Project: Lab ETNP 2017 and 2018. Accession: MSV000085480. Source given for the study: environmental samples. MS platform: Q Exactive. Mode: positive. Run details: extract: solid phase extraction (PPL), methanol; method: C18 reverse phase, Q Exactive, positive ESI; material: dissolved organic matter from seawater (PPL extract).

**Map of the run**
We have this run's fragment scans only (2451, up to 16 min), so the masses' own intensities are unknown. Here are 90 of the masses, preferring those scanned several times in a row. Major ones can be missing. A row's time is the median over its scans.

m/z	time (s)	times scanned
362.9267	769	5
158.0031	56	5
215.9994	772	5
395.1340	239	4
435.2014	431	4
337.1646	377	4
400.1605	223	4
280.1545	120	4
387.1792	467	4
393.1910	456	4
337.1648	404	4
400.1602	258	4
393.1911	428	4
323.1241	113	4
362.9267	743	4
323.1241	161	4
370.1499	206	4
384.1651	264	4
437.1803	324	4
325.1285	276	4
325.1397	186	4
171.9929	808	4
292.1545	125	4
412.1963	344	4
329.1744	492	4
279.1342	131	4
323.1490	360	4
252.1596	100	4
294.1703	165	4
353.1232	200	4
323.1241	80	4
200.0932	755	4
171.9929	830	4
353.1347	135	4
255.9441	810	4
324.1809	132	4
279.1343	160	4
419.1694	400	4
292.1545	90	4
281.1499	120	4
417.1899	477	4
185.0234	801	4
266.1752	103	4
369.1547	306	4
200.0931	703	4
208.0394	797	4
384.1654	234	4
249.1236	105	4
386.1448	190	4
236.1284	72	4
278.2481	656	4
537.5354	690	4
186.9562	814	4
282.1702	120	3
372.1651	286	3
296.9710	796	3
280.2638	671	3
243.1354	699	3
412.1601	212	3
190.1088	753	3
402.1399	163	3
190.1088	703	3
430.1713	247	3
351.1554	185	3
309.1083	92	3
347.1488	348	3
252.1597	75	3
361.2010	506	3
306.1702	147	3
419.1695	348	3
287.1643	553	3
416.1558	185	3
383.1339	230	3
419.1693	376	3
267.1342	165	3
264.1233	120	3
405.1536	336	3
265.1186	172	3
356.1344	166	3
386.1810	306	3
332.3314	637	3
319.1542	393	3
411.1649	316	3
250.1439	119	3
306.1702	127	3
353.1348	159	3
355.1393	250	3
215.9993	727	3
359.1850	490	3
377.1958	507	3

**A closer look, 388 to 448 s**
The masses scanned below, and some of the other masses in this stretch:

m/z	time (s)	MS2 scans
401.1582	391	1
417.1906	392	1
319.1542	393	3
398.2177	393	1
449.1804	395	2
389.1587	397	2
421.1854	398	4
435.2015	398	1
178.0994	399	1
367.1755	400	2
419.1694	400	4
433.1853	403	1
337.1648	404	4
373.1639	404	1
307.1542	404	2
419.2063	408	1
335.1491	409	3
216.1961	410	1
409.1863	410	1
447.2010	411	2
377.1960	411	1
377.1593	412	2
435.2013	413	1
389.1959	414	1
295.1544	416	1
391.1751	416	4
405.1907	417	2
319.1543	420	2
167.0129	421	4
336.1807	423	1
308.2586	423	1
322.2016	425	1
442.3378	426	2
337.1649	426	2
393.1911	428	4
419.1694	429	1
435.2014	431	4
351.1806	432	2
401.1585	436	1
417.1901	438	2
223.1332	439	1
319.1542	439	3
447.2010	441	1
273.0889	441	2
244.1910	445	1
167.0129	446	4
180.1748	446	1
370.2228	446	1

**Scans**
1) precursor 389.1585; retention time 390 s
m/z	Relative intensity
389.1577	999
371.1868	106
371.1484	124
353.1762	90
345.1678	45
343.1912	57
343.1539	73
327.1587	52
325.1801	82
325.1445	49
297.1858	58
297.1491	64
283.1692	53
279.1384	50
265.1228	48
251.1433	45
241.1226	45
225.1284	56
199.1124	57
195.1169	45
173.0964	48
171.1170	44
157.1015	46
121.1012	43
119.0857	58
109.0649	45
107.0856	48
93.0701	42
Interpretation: Tentative composition C19H26NaO7+. Estimated probability 0.74.
Peaks: 389.1577: precursor; 345.1678: C18H26NaO5+ (CO2 lost); 297.1491: C19H21O3+; 265.1228: C18H17O2+; 251.1433: C18H19O+; 241.1226: C16H17O2+; 225.1284: C16H17O+; 199.1124: C14H15O+ (C5H11NaO6 lost); 195.1169: C15H15+; 173.0964: C12H13O+; 171.1170: C13H15+; 157.1015: C12H13+; 121.1012: C9H13+; 119.0857: C9H11+; 109.0649: C7H9O+; 107.0856: C8H11+; 93.0701: C7H9+

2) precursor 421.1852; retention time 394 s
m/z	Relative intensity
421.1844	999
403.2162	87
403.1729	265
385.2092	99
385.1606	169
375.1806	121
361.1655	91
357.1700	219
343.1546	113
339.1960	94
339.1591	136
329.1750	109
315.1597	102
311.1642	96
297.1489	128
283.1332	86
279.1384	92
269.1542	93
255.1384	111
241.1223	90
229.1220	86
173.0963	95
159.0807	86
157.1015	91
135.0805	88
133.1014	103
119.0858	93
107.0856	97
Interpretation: C22H29O8+; most likely C22H28O8 as [M+H]+. No structure assigned. Estimated probability 0.86.
Peaks: 421.1844: precursor; 375.1806: C21H27O6+ (CH2O2 lost); 361.1655: C20H25O6+ (C2H4O2 lost); 357.1700: C21H25O5+ (CH2O2 + H2O lost); 343.1546: C20H23O5+ (C2H6O3 lost); 339.1591: C21H23O4+; 329.1750: C20H25O4+ (C2H4O4 lost); 315.1597: C19H23O4+ (C3H6O4 lost); 311.1642: C20H23O3+ (C2H6O5 lost); 297.1489: C19H21O3+ (C3H8O5 lost); 283.1332: C18H19O3+ (C4H10O5 lost); 279.1384: C19H19O2+; 269.1542: C18H21O2+ (C4H8O6 lost); 255.1384: C17H19O2+ (C5H10O6 lost); 241.1223: C16H17O2+ (C6H12O6 lost); 229.1220: C15H17O2+ (C7H12O6 lost); 173.0963: C12H13O+; 159.0807: C11H11O+; 157.1015: C12H13+; 135.0805: C9H11O+; 133.1014: C10H13+; 119.0858: C9H11+; 107.0856: C8H11+
Ranked candidates for C22H28O8 [M+H]+: CC1CC12C(=O)C1=C(C(=O)C2O)C2(C)CCCC(C)(CC(=O)O)C2C(O)C1OC=O, p=10%; something else, p=90%

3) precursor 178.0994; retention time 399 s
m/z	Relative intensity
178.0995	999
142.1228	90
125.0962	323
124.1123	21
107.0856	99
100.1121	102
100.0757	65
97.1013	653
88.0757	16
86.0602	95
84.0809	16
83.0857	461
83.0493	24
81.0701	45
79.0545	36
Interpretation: [M+H]+ of C8H16ClNO; best candidate, uncertain: 8-chlorooctanamide, NC(=O)CCCCCCCCl. Estimated probability 0.64. Class: Fatty Acyls.
Peaks: 178.0995: precursor; 142.1228: C8H16NO+ (HCl lost); 100.1121: C6H14N+ (C2H3ClO lost); 100.0757: C5H10NO+ (C3H7Cl lost); 97.1013: C7H13+ (CH4ClNO lost); 86.0602: C4H8NO+ (C4H9Cl lost); 83.0857: C6H11+ (C2H6ClNO lost); 81.0701: C6H9+; 79.0545: C6H7+
Ranked candidates for C8H16ClNO [M+H]+: 8-chlorooctanamide, NC(=O)CCCCCCCCl, p=64%; something else, p=36%

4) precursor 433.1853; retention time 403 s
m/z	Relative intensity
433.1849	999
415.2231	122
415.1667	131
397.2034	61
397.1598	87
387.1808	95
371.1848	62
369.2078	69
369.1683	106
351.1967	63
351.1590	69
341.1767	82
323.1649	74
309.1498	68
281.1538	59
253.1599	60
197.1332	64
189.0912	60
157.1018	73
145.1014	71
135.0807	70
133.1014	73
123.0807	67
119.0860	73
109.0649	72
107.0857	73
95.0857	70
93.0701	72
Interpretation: C23H29O8+; most likely C23H28O8 as [M+H]+. No structure assigned. Estimated probability 0.74.
Peaks: 433.1849: precursor; 387.1808: C22H27O6+ (CH2O2 lost); 371.1848: C22H27O5+ (CH2O3 lost); 351.1590: C22H23O4+; 323.1649: C21H23O3+ (C2H6O5 lost); 309.1498: C20H21O3+ (C3H8O5 lost); 281.1538: C19H21O2+ (C4H8O6 lost); 253.1599: C18H21O+ (C5H8O7 lost); 197.1332: C15H17+; 189.0912: C12H13O2+; 157.1018: C12H13+; 145.1014: C11H13+; 135.0807: C9H11O+; 133.1014: C10H13+; 123.0807: C8H11O+; 119.0860: C9H11+; 109.0649: C7H9O+; 107.0857: C8H11+; 95.0857: C7H11+; 93.0701: C7H9+

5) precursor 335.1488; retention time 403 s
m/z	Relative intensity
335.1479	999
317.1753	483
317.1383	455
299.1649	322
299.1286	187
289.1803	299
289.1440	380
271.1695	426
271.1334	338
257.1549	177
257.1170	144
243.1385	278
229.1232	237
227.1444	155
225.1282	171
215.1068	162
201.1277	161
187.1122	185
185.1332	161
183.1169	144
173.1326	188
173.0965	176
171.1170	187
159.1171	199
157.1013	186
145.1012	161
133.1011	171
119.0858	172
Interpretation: C18H23O6+; most likely C18H22O6 as [M+H]+. No structure assigned. Estimated probability 0.73.
Peaks: 335.1479: precursor; 317.1383: C18H21O5+ (H2O lost); 299.1286: C18H19O4+ (2 H2O lost); 289.1440: C17H21O4+ (CH2O2 lost); 271.1334: C17H19O3+ (CH2O2 + H2O lost); 257.1549: C17H21O2+ (CH2O4 lost); 257.1170: C16H17O3+ (C2H6O3 lost); 243.1385: C16H19O2+ (C2H4O4 lost); 229.1232: C15H17O2+ (C3H6O4 lost); 225.1282: C16H17O+ (C2H6O5 lost); 215.1068: C14H15O2+ (C4H8O4 lost); 201.1277: C14H17O+ (C4H6O5 lost); 187.1122: C13H15O+ (C5H8O5 lost); 185.1332: C14H17+ (C4H6O6 lost); 183.1169: C14H15+ (C4H8O6 lost); 173.1326: C13H17+ (C5H6O6 lost); 173.0965: C12H13O+ (C6H10O5 lost); 171.1170: C13H15+ (C5H8O6 lost); 159.1171: C12H15+ (C6H8O6 lost); 157.1013: C12H13+ (C6H10O6 lost); 145.1012: C11H13+ (C7H10O6 lost); 133.1011: C10H13+; 119.0858: C9H11+

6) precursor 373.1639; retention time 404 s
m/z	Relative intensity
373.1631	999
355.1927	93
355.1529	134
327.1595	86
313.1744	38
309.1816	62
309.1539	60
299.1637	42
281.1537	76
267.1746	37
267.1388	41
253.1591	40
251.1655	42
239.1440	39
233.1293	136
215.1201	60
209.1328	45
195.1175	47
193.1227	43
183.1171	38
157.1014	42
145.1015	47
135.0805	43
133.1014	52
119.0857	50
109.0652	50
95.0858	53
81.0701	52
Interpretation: Tentative composition C21H25O6+. May be an in-source fragment. Estimated probability 0.88.
Peaks: 373.1631: precursor; 327.1595: C20H23O4+ (CH2O2 lost); 299.1637: C19H23O3+ (C2H2O3 lost); 281.1537: C19H21O2+ (C2H4O4 lost); 267.1746: C19H23O+ (C2H2O5 lost); 267.1388: C18H19O2+ (C3H6O4 lost); 253.1591: C18H21O+ (C3H4O5 lost); 239.1440: C17H19O+ (C4H6O5 lost); 209.1328: C16H17+ (C5H8O6 lost); 195.1175: C15H15+ (C6H10O6 lost); 193.1227: C12H17O2+ (C9H8O4 lost); 183.1171: C14H15+ (C7H10O6 lost); 157.1014: C12H13+; 145.1015: C11H13+; 135.0805: C9H11O+; 133.1014: C10H13+; 119.0857: C9H11+; 109.0652: C7H9O+; 95.0858: C7H11+; 81.0701: C6H9+

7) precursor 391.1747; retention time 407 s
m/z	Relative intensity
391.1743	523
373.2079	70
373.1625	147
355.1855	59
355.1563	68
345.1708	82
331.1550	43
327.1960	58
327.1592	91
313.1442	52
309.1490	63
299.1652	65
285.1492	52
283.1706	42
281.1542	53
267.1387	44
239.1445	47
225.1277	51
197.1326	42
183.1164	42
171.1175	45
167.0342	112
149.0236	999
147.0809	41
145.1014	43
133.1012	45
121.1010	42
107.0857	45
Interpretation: C21H27O7+; most likely C21H26O7 as [M+H]+. No structure assigned. Estimated probability 0.81.
Peaks: 391.1743: precursor; 345.1708: C20H25O5+ (CH2O2 lost); 331.1550: C19H23O5+ (C2H4O2 lost); 327.1592: C20H23O4+ (CH2O2 + H2O lost); 313.1442: C19H21O4+ (C2H6O3 lost); 309.1490: C20H21O3+; 299.1652: C19H23O3+ (C2H4O4 lost); 285.1492: C18H21O3+ (C3H6O4 lost); 283.1706: C19H23O2+ (C2H4O5 lost); 281.1542: C19H21O2+ (C2H6O5 lost); 267.1387: C18H19O2+ (C3H8O5 lost); 225.1277: C16H17O+ (C5H10O6 lost); 197.1326: C15H17+ (C6H10O7 lost); 183.1164: C14H15+; 171.1175: C13H15+; 167.0342: C8H7O4+; 149.0236: C8H5O3+; 147.0809: C10H11O+; 145.1014: C11H13+; 133.1012: C10H13+; 121.1010: C9H13+; 107.0857: C8H11+

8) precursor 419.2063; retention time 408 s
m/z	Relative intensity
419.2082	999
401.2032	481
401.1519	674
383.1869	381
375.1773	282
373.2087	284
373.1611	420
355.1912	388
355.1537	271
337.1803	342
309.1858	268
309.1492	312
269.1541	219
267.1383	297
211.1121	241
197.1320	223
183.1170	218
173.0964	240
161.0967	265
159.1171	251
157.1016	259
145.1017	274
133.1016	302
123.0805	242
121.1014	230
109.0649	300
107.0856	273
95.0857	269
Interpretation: The ion is C23H31O7+. Estimated probability 0.94.
Peaks: 419.2082: precursor; 383.1869: C23H27O5+ (2 H2O lost); 355.1912: C22H27O4+ (CH2O2 + H2O lost); 355.1537: C21H23O5+; 337.1803: C22H25O3+; 309.1858: C21H25O2+ (C2H6O5 lost); 309.1492: C20H21O3+; 269.1541: C18H21O2+ (C5H10O5 lost); 267.1383: C18H19O2+ (C5H12O5 lost); 211.1121: C15H15O+; 197.1320: C15H17+; 183.1170: C14H15+; 173.0964: C12H13O+; 161.0967: C11H13O+; 159.1171: C12H15+; 157.1016: C12H13+; 145.1017: C11H13+; 133.1016: C10H13+; 123.0805: C8H11O+; 121.1014: C9H13+; 109.0649: C7H9O+; 107.0856: C8H11+; 95.0857: C7H11+

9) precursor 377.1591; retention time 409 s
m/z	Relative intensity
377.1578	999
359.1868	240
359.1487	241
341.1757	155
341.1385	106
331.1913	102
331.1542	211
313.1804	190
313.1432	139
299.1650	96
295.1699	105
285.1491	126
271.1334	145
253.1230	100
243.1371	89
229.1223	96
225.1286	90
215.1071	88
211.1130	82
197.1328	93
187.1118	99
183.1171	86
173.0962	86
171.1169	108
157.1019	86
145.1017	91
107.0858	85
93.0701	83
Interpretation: Tentatively Ailanthone, C=C1C(O)C2(O)OCC34C(CC5C(C)=CC(=O)C(O)C5(C)C23)OC(=O)CC14 or a related isomer (C20H24O7, [M+H]+). Estimated probability 0.50.
Peaks: 377.1578: precursor; 359.1487: C20H23O6+ (H2O lost); 341.1385: C20H21O5+ (2 H2O lost); 331.1542: C19H23O5+ (CH2O2 lost); 313.1432: C19H21O4+ (CH2O2 + H2O lost); 299.1650: C19H23O3+ (CH2O4 lost); 285.1491: C18H21O3+ (C2H4O4 lost); 271.1334: C17H19O3+ (C3H6O4 lost); 253.1230: C17H17O2+ (C3H8O5 lost); 229.1223: C15H17O2+ (C5H8O5 lost); 225.1286: C16H17O+ (C4H8O6 lost); 215.1071: C14H15O2+ (C6H10O5 lost); 211.1130: C15H15O+ (C5H10O6 lost); 197.1328: C15H17+ (C5H8O7 lost); 187.1118: C13H15O+ (C7H10O6 lost); 183.1171: C14H15+ (C6H10O7 lost); 173.0962: C12H13O+; 171.1169: C13H15+; 157.1019: C12H13+; 145.1017: C11H13+; 107.0858: C8H11+; 93.0701: C7H9+

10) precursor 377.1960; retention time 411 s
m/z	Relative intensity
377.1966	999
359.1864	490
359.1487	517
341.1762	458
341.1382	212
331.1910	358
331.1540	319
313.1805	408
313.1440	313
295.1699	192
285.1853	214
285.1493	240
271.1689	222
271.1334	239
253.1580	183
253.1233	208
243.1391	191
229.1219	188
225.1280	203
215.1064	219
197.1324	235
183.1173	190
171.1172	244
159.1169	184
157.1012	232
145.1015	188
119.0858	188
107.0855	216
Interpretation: C21H29O6+; most likely C21H28O6 as [M+H]+. No structure assigned. Estimated probability 0.93.
Peaks: 377.1966: precursor; 359.1864: C21H27O5+ (H2O lost); 331.1910: C20H27O4+ (CH2O2 lost); 331.1540: C19H23O5+ (C2H6O lost); 313.1805: C20H25O3+ (CH2O2 + H2O lost); 313.1440: C19H21O4+; 295.1699: C20H23O2+; 285.1853: C19H25O2+ (C2H4O4 lost); 285.1493: C18H21O3+ (C3H8O3 lost); 271.1689: C18H23O2+ (C3H6O4 lost); 271.1334: C17H19O3+ (C4H10O3 lost); 243.1391: C16H19O2+ (C5H10O4 lost); 229.1219: C15H17O2+ (C6H12O4 lost); 225.1280: C16H17O+ (C5H12O5 lost); 215.1064: C14H15O2+ (C7H14O4 lost); 197.1324: C15H17+ (C6H12O6 lost); 183.1173: C14H15+ (C7H14O6 lost); 171.1172: C13H15+; 159.1169: C12H15+; 157.1012: C12H13+; 145.1015: C11H13+; 119.0858: C9H11+; 107.0855: C8H11+

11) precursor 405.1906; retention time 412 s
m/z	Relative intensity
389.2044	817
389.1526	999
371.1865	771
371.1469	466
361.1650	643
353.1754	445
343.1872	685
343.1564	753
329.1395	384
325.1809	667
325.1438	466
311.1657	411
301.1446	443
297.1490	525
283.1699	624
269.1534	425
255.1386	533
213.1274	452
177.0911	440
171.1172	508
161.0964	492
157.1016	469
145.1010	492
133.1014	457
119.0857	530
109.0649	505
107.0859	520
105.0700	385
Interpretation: Tentative composition C22H29O7+. Estimated probability 0.75.
Peaks: 361.1650: C20H25O6+ (C2H4O lost); 329.1395: C19H21O5+ (C3H8O2 lost); 325.1809: C21H25O3+ (CH4O4 lost); 325.1438: C20H21O4+; 301.1446: C18H21O4+ (C4H8O3 lost); 297.1490: C19H21O3+ (C3H8O4 lost); 283.1699: C19H23O2+ (C3H6O5 lost); 269.1534: C18H21O2+ (C4H8O5 lost); 255.1386: C17H19O2+ (C5H10O5 lost); 213.1274: C15H17O+ (C7H12O6 lost); 177.0911: C11H13O2+; 171.1172: C13H15+; 161.0964: C11H13O+; 157.1016: C12H13+; 145.1010: C11H13+; 133.1014: C10H13+; 119.0857: C9H11+; 109.0649: C7H9O+; 107.0859: C8H11+; 105.0700: C8H9+

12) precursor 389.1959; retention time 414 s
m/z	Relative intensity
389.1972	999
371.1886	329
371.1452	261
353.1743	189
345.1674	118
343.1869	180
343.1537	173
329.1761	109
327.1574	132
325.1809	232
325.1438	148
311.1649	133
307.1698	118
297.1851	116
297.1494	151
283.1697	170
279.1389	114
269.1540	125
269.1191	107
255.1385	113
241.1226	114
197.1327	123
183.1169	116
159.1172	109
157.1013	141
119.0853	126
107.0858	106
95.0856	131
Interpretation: C22H29O6+; most likely C22H28O6 as [M+H]+. No structure assigned. Estimated probability 0.76.
Peaks: 389.1972: precursor; 353.1743: C22H25O4+ (2 H2O lost); 343.1537: C20H23O5+ (C2H6O lost); 329.1761: C20H25O4+ (C2H4O2 lost); 325.1809: C21H25O3+ (CH2O2 + H2O lost); 325.1438: C20H21O4+; 311.1649: C20H23O3+ (C2H6O3 lost); 307.1698: C21H23O2+; 297.1851: C20H25O2+ (C2H4O4 lost); 297.1494: C19H21O3+ (C3H8O3 lost); 283.1697: C19H23O2+ (C3H6O4 lost); 279.1389: C19H19O2+; 269.1540: C18H21O2+ (C4H8O4 lost); 255.1385: C17H19O2+ (C5H10O4 lost); 241.1226: C16H17O2+ (C6H12O4 lost); 197.1327: C15H17+ (C7H12O6 lost); 183.1169: C14H15+; 159.1172: C12H15+; 157.1013: C12H13+; 119.0853: C9H11+; 107.0858: C8H11+; 95.0856: C7H11+

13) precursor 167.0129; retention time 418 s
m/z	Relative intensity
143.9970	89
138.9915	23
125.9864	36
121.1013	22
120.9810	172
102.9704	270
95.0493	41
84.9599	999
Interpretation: Likely inorganic or metal-containing ion. Estimated probability 0.80.

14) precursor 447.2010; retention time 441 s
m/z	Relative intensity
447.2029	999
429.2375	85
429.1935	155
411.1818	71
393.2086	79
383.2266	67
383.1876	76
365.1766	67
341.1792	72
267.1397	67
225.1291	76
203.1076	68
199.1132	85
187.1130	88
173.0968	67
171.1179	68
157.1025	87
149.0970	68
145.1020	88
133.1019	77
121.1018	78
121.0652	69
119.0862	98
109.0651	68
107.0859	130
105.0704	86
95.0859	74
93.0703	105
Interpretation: Tentative composition C24H31O8+. Estimated probability 0.81.
Peaks: 447.2029: precursor; 411.1818: C24H27O6+ (2 H2O lost); 203.1076: C13H15O2+; 173.0968: C12H13O+; 171.1179: C13H15+; 149.0970: C10H13O+; 145.1020: C11H13+; 133.1019: C10H13+; 121.1018: C9H13+; 121.0652: C8H9O+; 119.0862: C9H11+; 109.0651: C7H9O+; 107.0859: C8H11+; 105.0704: C8H9+; 95.0859: C7H11+; 93.0703: C7H9+

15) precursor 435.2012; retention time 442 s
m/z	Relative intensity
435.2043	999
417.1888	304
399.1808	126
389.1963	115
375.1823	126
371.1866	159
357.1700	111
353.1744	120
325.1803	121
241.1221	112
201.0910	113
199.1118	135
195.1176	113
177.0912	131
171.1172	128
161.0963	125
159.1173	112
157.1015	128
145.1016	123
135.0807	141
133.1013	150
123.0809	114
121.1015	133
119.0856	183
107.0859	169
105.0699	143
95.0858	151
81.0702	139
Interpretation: C23H31O8+; most likely C23H30O8 as [M+H]+. No structure assigned. Estimated probability 0.83.
Peaks: 435.2043: precursor; 399.1808: C23H27O6+ (2 H2O lost); 389.1963: C22H29O6+ (CH2O2 lost); 371.1866: C22H27O5+ (CH2O2 + H2O lost); 357.1700: C21H25O5+ (C2H6O3 lost); 353.1744: C22H25O4+; 325.1803: C21H25O3+ (C2H6O5 lost); 241.1221: C16H17O2+ (C7H14O6 lost); 201.0910: C13H13O2+; 199.1118: C14H15O+; 195.1176: C15H15+; 177.0912: C11H13O2+; 171.1172: C13H15+; 161.0963: C11H13O+; 159.1173: C12H15+; 157.1015: C12H13+; 145.1016: C11H13+; 135.0807: C9H11O+; 133.1013: C10H13+; 123.0809: C8H11O+; 121.1015: C9H13+; 119.0856: C9H11+; 107.0859: C8H11+; 105.0699: C8H9+; 95.0858: C7H11+; 81.0702: C6H9+

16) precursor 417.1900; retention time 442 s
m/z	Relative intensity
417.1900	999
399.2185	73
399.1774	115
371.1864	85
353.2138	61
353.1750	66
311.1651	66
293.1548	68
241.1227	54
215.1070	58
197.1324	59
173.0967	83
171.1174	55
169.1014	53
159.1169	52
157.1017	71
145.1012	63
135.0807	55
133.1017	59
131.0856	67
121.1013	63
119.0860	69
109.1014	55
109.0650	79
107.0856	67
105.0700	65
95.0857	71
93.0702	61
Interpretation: Tentative composition C23H29O7+. This scan alone may not settle the call. Estimated probability 0.86.
Peaks: 417.1900: precursor; 371.1864: C22H27O5+ (CH2O2 lost); 353.1750: C22H25O4+ (CH2O2 + H2O lost); 311.1651: C20H23O3+ (C3H6O4 lost); 293.1548: C20H21O2+ (C3H8O5 lost); 241.1227: C16H17O2+ (C7H12O5 lost); 215.1070: C14H15O2+; 197.1324: C15H17+; 173.0967: C12H13O+; 171.1174: C13H15+; 169.1014: C13H13+; 159.1169: C12H15+; 157.1017: C12H13+; 145.1012: C11H13+; 135.0807: C9H11O+; 133.1017: C10H13+; 131.0856: C10H11+; 121.1013: C9H13+; 119.0860: C9H11+; 109.1014: C8H13+; 109.0650: C7H9O+; 107.0856: C8H11+; 105.0700: C8H9+; 95.0857: C7H11+; 93.0702: C7H9+

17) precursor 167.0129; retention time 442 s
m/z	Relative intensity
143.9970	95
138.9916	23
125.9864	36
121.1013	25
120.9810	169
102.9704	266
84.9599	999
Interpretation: Likely inorganic or metal-containing ion. Estimated probability 0.80.

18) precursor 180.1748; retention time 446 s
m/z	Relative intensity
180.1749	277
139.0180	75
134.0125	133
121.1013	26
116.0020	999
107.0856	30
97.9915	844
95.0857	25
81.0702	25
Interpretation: The ion is C12H22N+. This scan alone may not settle the call. Some main peaks are unassigned, so the spectrum may be mixed.

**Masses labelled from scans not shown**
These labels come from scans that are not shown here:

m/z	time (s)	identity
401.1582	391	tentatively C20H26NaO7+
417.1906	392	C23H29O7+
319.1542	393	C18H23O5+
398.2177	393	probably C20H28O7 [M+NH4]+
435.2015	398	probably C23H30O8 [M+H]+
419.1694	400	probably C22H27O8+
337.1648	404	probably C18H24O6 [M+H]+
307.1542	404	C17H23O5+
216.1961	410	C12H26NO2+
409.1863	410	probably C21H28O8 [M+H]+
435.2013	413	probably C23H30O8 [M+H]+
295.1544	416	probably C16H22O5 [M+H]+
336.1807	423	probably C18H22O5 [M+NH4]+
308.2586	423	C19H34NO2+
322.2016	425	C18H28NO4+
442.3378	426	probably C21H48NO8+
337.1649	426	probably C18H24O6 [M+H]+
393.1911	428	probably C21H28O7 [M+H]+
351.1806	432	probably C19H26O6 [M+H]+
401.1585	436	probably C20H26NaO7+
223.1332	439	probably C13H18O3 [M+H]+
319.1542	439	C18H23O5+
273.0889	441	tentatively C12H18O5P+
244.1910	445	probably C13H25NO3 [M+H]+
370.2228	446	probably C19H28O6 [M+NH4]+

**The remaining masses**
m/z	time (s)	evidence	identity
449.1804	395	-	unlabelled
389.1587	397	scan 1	tentatively C19H26NaO7+
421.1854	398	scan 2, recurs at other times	probably C22H28O8 [M+H]+ (perhaps background, or a peak's tail)
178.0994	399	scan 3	tentatively 8-chlorooctanamide, C8H16ClNO [M+H]+
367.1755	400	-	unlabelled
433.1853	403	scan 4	probably C23H28O8 [M+H]+
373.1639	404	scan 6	tentatively C21H25O6+
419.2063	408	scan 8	C23H31O7+
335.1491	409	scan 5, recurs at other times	probably C18H22O6 [M+H]+ (perhaps background, or a peak's tail)
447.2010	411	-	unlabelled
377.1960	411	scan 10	probably C21H28O6 [M+H]+
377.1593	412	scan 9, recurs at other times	tentatively Ailanthone or an isomer, C20H24O7 [M+H]+ (perhaps background, or a peak's tail)
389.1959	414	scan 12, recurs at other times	probably C22H28O6 [M+H]+ (perhaps background, or a peak's tail)
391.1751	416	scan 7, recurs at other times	probably C21H26O7 [M+H]+ (perhaps background, or a peak's tail)
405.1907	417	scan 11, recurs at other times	tentatively C22H29O7+ (perhaps background, or a peak's tail)
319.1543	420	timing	probably [M+H]+ of the molecule that gives 336.1807 (C18H22O5)
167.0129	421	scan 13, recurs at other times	probably an inorganic or metal-containing ion (perhaps background, or a peak's tail)
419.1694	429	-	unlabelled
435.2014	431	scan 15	probably C23H30O8 [M+H]+
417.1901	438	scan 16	tentatively C23H29O7+
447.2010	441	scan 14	tentatively C24H31O8+
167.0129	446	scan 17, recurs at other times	probably an inorganic or metal-containing ion (perhaps background, or a peak's tail)
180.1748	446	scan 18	probably C12H22N+ (the spectrum may be mixed)

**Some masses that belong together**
- At 423 s, 2 masses probably come from one molecule, C18H22O5: 336.1807 [M+NH4]+ and 319.1543 [M+H]+.